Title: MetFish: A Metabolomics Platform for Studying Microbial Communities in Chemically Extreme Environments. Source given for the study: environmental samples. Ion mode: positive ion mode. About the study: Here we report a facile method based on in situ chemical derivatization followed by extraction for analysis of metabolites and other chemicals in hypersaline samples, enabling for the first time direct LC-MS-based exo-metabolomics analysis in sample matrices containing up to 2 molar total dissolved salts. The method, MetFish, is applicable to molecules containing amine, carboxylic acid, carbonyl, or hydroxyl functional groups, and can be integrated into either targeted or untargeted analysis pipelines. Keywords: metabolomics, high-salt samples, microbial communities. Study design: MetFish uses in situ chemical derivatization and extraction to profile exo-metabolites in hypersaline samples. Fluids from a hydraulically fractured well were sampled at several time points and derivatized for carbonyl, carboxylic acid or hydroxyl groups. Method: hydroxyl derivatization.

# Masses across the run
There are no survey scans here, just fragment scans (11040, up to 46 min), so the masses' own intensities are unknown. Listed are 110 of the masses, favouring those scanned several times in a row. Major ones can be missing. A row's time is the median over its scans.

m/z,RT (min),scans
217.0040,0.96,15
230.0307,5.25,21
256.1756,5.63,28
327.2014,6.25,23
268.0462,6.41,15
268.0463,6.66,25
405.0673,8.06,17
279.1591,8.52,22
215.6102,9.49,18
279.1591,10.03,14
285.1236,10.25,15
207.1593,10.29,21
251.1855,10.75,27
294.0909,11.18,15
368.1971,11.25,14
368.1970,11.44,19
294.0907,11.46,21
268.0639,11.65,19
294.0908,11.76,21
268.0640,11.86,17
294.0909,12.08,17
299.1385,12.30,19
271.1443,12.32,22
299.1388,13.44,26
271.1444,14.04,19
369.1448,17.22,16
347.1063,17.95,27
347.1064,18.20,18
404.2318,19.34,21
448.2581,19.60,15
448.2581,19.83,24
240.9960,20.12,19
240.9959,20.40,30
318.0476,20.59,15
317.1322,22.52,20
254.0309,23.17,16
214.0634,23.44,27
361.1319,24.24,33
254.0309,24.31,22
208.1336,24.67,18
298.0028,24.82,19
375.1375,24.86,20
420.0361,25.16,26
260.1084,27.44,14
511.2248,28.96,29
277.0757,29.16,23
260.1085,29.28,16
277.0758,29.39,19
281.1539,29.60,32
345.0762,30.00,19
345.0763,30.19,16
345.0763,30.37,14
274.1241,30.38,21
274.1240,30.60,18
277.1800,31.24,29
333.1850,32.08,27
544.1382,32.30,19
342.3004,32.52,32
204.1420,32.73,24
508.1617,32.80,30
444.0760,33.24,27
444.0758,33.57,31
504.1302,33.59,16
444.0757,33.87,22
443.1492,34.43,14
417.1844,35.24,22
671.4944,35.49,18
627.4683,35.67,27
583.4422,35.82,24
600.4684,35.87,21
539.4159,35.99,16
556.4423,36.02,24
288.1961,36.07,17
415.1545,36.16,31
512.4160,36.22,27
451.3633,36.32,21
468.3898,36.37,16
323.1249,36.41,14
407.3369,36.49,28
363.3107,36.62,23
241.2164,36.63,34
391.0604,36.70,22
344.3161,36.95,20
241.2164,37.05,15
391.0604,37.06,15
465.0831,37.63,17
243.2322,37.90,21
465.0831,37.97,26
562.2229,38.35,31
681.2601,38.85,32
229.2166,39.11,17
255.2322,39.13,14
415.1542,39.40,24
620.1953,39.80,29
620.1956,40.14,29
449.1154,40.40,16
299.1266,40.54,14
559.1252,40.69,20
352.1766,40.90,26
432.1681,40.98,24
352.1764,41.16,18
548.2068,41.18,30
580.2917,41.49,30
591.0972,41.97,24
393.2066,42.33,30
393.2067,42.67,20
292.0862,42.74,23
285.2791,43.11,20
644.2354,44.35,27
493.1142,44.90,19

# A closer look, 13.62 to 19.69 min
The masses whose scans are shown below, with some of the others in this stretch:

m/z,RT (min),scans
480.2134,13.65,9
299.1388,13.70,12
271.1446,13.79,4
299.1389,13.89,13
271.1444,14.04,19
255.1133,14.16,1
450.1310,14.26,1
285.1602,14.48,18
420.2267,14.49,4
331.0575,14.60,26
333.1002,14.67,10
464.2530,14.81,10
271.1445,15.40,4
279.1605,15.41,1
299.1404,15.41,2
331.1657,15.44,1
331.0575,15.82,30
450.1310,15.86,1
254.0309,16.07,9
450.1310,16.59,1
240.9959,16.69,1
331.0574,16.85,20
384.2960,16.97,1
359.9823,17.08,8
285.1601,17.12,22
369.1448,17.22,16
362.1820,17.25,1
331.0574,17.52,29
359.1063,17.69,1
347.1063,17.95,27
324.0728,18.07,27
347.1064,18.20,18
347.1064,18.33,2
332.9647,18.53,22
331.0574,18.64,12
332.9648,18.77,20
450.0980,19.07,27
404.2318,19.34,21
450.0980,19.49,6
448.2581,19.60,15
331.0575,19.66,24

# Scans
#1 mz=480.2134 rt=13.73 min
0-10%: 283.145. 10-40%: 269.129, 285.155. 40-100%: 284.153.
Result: Tentative formulas, best first: C24H35NO7P+, score 0.09.

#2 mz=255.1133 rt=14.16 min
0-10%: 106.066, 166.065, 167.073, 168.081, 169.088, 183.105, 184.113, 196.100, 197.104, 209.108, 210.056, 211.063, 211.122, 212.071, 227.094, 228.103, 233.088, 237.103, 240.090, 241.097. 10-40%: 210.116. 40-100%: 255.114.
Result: Composition C15H15N2O2+; not identified further.
Ranked candidates for C15H14N2O2 [M+H]+: C[N+](C)=C1C=CC(=Nc2ccc(C(=O)[O-])cc2)C=C1 (in silico), p=0.09; C[N+](C)=C1C=CC(=Nc2cccc(C(=O)[O-])c2)C=C1 (in silico), p=0.05; something else, p=0.86
Assigned peaks: m/z 106.066 C7H8N+; m/z 166.065 C12H8N+; m/z 168.081 C12H10N+; m/z 184.113 C13H14N+; m/z 209.108 C14H13N2+; m/z 210.056 C13H8NO2+; m/z 211.122 C14H15N2+; m/z 212.071 C13H10NO2+; m/z 228.103 C14H14NO2+; m/z 237.103 C15H13N2O+; m/z 241.097 C14H13N2O2+; m/z 255.114 precursor

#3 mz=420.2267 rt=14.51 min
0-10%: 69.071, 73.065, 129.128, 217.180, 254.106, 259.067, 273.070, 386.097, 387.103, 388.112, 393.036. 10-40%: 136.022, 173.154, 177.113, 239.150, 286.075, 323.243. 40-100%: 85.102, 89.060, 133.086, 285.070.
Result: Composition C16H38NO9S+; not identified further. Likely class: Organic sulfuric acids and derivatives. A better scan would help confirm this.
Assigned peaks: m/z 69.071 C5H9+; m/z 73.065 C4H9O+; m/z 85.102 C6H13+; m/z 89.060 C4H9O2+; m/z 129.128 C8H17O+; m/z 133.086 C6H13O3+; m/z 173.154 C10H21O2+; m/z 177.113 C8H17O4+; m/z 217.180 C12H25O3+; m/z 323.243 C16H35O6+

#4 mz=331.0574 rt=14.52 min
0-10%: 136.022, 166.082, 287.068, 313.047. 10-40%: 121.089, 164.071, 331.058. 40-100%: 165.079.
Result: Ion formula probably C16H15N2O2S2+.
Assigned peaks: m/z 136.022 C7H6NS+; m/z 164.071 C9H10NO2+; m/z 287.068 C15H15N2S2+; m/z 313.047 C16H13N2OS2+; m/z 331.058 precursor

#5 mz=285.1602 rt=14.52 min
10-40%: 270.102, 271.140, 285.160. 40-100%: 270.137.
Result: Likely formula C17H20N2O2 ([M+H]+, ion C17H21N2O2+).

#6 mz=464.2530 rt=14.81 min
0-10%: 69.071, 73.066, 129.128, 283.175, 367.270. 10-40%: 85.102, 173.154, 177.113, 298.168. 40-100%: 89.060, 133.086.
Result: [M+NH4]+ of C18H38O10S; a weak lead is CCCCCCOCCOCCOCCOCCOCCOCCOS(=O)(=O)O or something close to it. Likely class: Organic sulfuric acids and derivatives.
Ranked candidates for C18H38O10S [M+NH4]+: CCCCCCOCCOCCOCCOCCOCCOCCOS(=O)(=O)O, p=0.39; something else, p=0.61
Assigned peaks: m/z 69.071 C5H9+; m/z 73.066 C4H9O+; m/z 85.102 C6H13+; m/z 89.060 C4H9O2+; m/z 129.128 C8H17O+; m/z 133.086 C6H13O3+; m/z 173.154 C10H21O2+; m/z 177.113 C8H17O4+; m/z 367.270 C18H39O7+

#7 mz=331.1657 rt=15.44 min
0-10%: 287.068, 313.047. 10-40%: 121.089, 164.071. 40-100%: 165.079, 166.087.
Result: Composition C18H23N2O4+; not identified further. Likely class: Benzene and substituted derivatives.
Assigned peaks: m/z 164.071 C9H10NO2+; m/z 166.087 C9H12NO2+

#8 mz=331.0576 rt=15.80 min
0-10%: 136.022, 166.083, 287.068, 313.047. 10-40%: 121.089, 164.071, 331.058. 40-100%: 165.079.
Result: Ion formula probably C16H15N2O2S2+.
Assigned peaks: m/z 136.022 C7H6NS+; m/z 164.071 C9H10NO2+; m/z 287.068 C15H15N2S2+; m/z 313.047 C16H13N2OS2+; m/z 331.058 precursor

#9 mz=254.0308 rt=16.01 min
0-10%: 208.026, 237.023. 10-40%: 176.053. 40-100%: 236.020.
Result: Likely formula C11H11NO2S2 ([M+H]+, ion C11H12NO2S2+). Likely class: Benzothiazoles.
Ranked candidates for C11H11NO2S2 [M+H]+: 4-(1,3-benzothiazol-2-ylsulfanyl)butanoic acid, O=C(O)CCCSc1nc2ccccc2s1, p=0.23; O=C(O)CCCn1c(=S)sc2ccccc21 (in silico), p=0.10; 4-(2-sulfanylidene-3H-1,3-benzothiazol-5-yl)butanoic acid, O=C(O)CCCc1ccc2sc(=S)[nH]c2c1, p=0.06; something else, p=0.61
Assigned peaks: m/z 176.053 C10H10NS+; m/z 208.026 C10H10NS2+; m/z 236.020 C11H10NOS2+

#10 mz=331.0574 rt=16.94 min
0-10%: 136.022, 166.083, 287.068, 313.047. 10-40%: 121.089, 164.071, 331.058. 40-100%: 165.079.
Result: Ion formula probably C16H15N2O2S2+.
Assigned peaks: m/z 136.022 C7H6NS+; m/z 164.071 C9H10NO2+; m/z 287.068 C15H15N2S2+; m/z 313.047 C16H13N2OS2+; m/z 331.058 precursor

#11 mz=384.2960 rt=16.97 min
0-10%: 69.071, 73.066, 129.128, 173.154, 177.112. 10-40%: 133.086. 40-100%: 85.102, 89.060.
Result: Likely formula C18H38O7 ([M+NH4]+, ion C18H42NO7+). Likely class: Organooxygen compounds.
Ranked candidates for C18H38O7 [M+NH4]+: CCCCCCOCCOCCOCCOCCOCCOCCO, p=0.16; CCC(C)CCOCCOCCOCCOCCOCCOCCO, p=0.10; CC(C)CCCOCCOCCOCCOCCOCCOCCO (in silico), p=0.04; something else, p=0.70
Assigned peaks: m/z 69.071 C5H9+; m/z 73.066 C4H9O+; m/z 85.102 C6H13+; m/z 89.060 C4H9O2+; m/z 129.128 C8H17O+; m/z 133.086 C6H13O3+; m/z 173.154 C10H21O2+; m/z 177.112 C8H17O4+

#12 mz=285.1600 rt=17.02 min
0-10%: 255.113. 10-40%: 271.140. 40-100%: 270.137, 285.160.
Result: Likely formula C17H20N2O2 ([M+H]+, ion C17H21N2O2+).
Assigned peaks: m/z 255.113 C15H15N2O2+; m/z 285.160 precursor

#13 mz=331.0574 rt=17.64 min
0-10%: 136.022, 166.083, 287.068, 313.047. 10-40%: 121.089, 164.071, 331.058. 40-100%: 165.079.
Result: Ion formula probably C16H15N2O2S2+.
Assigned peaks: m/z 136.022 C7H6NS+; m/z 164.071 C9H10NO2+; m/z 287.068 C15H15N2S2+; m/z 313.047 C16H13N2OS2+; m/z 331.058 precursor

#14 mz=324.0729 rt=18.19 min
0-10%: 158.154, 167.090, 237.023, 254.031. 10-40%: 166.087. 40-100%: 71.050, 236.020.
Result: Tentative formulas, best first: C9H21NNaO6P2+, score 0.11.

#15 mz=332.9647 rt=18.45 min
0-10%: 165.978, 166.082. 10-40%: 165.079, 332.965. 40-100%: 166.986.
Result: Possibly a dimer of the ion at 166.986. Tentative formulas, best first: C10H6FN2O6S2+, score 0.63. Top candidate: [M+H]+ of C10H5FN2O6S2.

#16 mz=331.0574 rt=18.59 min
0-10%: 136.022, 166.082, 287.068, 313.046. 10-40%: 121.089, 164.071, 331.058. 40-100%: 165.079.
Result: Ion formula probably C16H15N2O2S2+.
Assigned peaks: m/z 136.022 C7H6NS+; m/z 164.071 C9H10NO2+; m/z 287.068 C15H15N2S2+; m/z 313.046 C16H13N2OS2+; m/z 331.058 precursor

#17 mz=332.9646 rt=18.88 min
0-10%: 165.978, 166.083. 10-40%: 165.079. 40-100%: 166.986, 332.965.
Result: Possibly a dimer of the ion at 166.986. Tentative formulas, best first: C10H6FN2O6S2+, score 0.65. Top candidate: [M+H]+ of C10H5FN2O6S2.

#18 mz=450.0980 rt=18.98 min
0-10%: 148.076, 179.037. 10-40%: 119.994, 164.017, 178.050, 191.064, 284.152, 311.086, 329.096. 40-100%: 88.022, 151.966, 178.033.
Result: Ion formula probably C20H24N3O3S3+.
Assigned peaks: m/z 88.022 C3H6NS+; m/z 119.994 C3H6NS2+; m/z 148.076 C9H10NO+; m/z 164.017 C8H6NOS+; m/z 178.033 C9H8NOS+; m/z 178.050 C9H8NO3+; m/z 191.064 C10H11N2S+; m/z 311.086 C17H15N2O2S+; m/z 329.096 C17H17N2O3S+

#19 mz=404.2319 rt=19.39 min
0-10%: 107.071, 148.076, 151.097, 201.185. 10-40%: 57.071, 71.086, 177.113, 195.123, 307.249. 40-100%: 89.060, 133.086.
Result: Likely formula C16H34O8S ([M+NH4]+, ion C16H38NO8S+). Likely class: Organic sulfuric acids and derivatives.
Ranked candidates for C16H34O8S [M+NH4]+: CCCCCCCCOCCOCCOCCOCCOS(=O)(=O)O (in silico), p=0.20; CCCCC(CC)COCCOCCOCCOCCOS(=O)(=O)O, p=0.04; something else, p=0.76
Assigned peaks: m/z 57.071 C4H9+; m/z 71.086 C5H11+; m/z 89.060 C4H9O2+; m/z 107.071 C4H11O3+; m/z 133.086 C6H13O3+; m/z 151.097 C6H15O4+; m/z 177.113 C8H17O4+; m/z 201.185 C12H25O2+; m/z 307.249 C16H35O5+

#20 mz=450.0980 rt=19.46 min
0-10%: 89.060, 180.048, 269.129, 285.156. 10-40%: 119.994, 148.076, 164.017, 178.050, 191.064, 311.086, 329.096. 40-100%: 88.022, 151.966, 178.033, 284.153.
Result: Ion formula probably C20H24N3O3S3+.
Assigned peaks: m/z 88.022 C3H6NS+; m/z 119.994 C3H6NS2+; m/z 148.076 C9H10NO+; m/z 164.017 C8H6NOS+; m/z 178.033 C9H8NOS+; m/z 178.050 C9H8NO3+; m/z 180.048 C9H10NOS+; m/z 191.064 C10H11N2S+; m/z 311.086 C17H15N2O2S+

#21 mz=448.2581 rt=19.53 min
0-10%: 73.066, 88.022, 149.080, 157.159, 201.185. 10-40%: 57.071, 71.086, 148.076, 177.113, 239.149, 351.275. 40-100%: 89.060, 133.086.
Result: Likely formula C18H38O9S ([M+NH4]+, ion C18H42NO9S+). Likely class: Organic sulfuric acids and derivatives.
Ranked candidates for C18H38O9S [M+NH4]+: CCCCCCCCOCCOCCOCCOCCOCCOS(=O)(=O)O, p=0.53; something else, p=0.47
Assigned peaks: m/z 57.071 C4H9+; m/z 71.086 C5H11+; m/z 73.066 C4H9O+; m/z 89.060 C4H9O2+; m/z 133.086 C6H13O3+; m/z 157.159 C10H21O+; m/z 177.113 C8H17O4+; m/z 201.185 C12H25O2+; m/z 351.275 C18H39O6+

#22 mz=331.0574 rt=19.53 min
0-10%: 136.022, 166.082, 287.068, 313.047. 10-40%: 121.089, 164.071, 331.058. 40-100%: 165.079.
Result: Ion formula probably C16H15N2O2S2+.
Assigned peaks: m/z 136.022 C7H6NS+; m/z 164.071 C9H10NO2+; m/z 287.068 C15H15N2S2+; m/z 313.047 C16H13N2OS2+; m/z 331.058 precursor

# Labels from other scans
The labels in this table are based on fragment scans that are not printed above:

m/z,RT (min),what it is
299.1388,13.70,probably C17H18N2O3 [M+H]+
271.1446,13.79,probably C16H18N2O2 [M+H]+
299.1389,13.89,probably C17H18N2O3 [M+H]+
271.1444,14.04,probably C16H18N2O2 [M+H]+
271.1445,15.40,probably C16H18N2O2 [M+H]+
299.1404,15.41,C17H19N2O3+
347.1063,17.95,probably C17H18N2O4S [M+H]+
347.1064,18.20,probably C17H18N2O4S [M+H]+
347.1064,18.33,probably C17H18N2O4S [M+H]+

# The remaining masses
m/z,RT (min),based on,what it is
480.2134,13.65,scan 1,unknown
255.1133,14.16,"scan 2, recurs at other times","C15H15N2O2+ (perhaps background, or a peak's tail)"
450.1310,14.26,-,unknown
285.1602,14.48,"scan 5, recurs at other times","probably C17H20N2O2 [M+H]+ (perhaps background, or a peak's tail)"
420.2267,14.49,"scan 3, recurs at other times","probably C16H38NO9S+ (perhaps background, or a peak's tail)"
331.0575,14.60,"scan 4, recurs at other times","tentatively C16H15N2O2S2+ (perhaps background, or a peak's tail)"
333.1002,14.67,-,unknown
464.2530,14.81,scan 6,"tentatively CCCCCCOCCOCCOCCOCCOCCOCCOS(=O)(=O)O or an isomer, C18H38O10S [M+NH4]+, usually a lab contaminant"
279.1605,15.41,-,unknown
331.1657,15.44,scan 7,C18H23N2O4+
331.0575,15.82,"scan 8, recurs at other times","tentatively C16H15N2O2S2+ (perhaps background, or a peak's tail)"
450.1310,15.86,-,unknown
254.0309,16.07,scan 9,probably C11H11NO2S2 [M+H]+
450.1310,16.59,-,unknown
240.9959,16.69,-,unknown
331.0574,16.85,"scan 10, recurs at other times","tentatively C16H15N2O2S2+ (perhaps background, or a peak's tail)"
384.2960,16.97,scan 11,probably C18H38O7 [M+NH4]+
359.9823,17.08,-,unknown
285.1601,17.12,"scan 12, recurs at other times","probably C17H20N2O2 [M+H]+ (perhaps background, or a peak's tail)"
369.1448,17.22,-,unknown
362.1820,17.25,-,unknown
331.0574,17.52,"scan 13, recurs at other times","tentatively C16H15N2O2S2+ (perhaps background, or a peak's tail)"
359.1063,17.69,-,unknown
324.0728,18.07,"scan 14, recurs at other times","unknown (perhaps background, or a peak's tail)"
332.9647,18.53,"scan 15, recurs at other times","unknown (perhaps background, or a peak's tail)"
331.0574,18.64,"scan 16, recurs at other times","tentatively C16H15N2O2S2+ (perhaps background, or a peak's tail)"
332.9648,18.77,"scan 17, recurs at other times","unknown (perhaps background, or a peak's tail)"
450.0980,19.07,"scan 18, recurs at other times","tentatively C20H24N3O3S3+ (perhaps background, or a peak's tail)"
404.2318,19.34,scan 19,probably C16H34O8S [M+NH4]+
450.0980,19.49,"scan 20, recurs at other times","tentatively C20H24N3O3S3+ (perhaps background, or a peak's tail)"
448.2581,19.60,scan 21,probably C18H38O9S [M+NH4]+
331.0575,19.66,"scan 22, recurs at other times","tentatively C16H15N2O2S2+ (perhaps background, or a peak's tail)"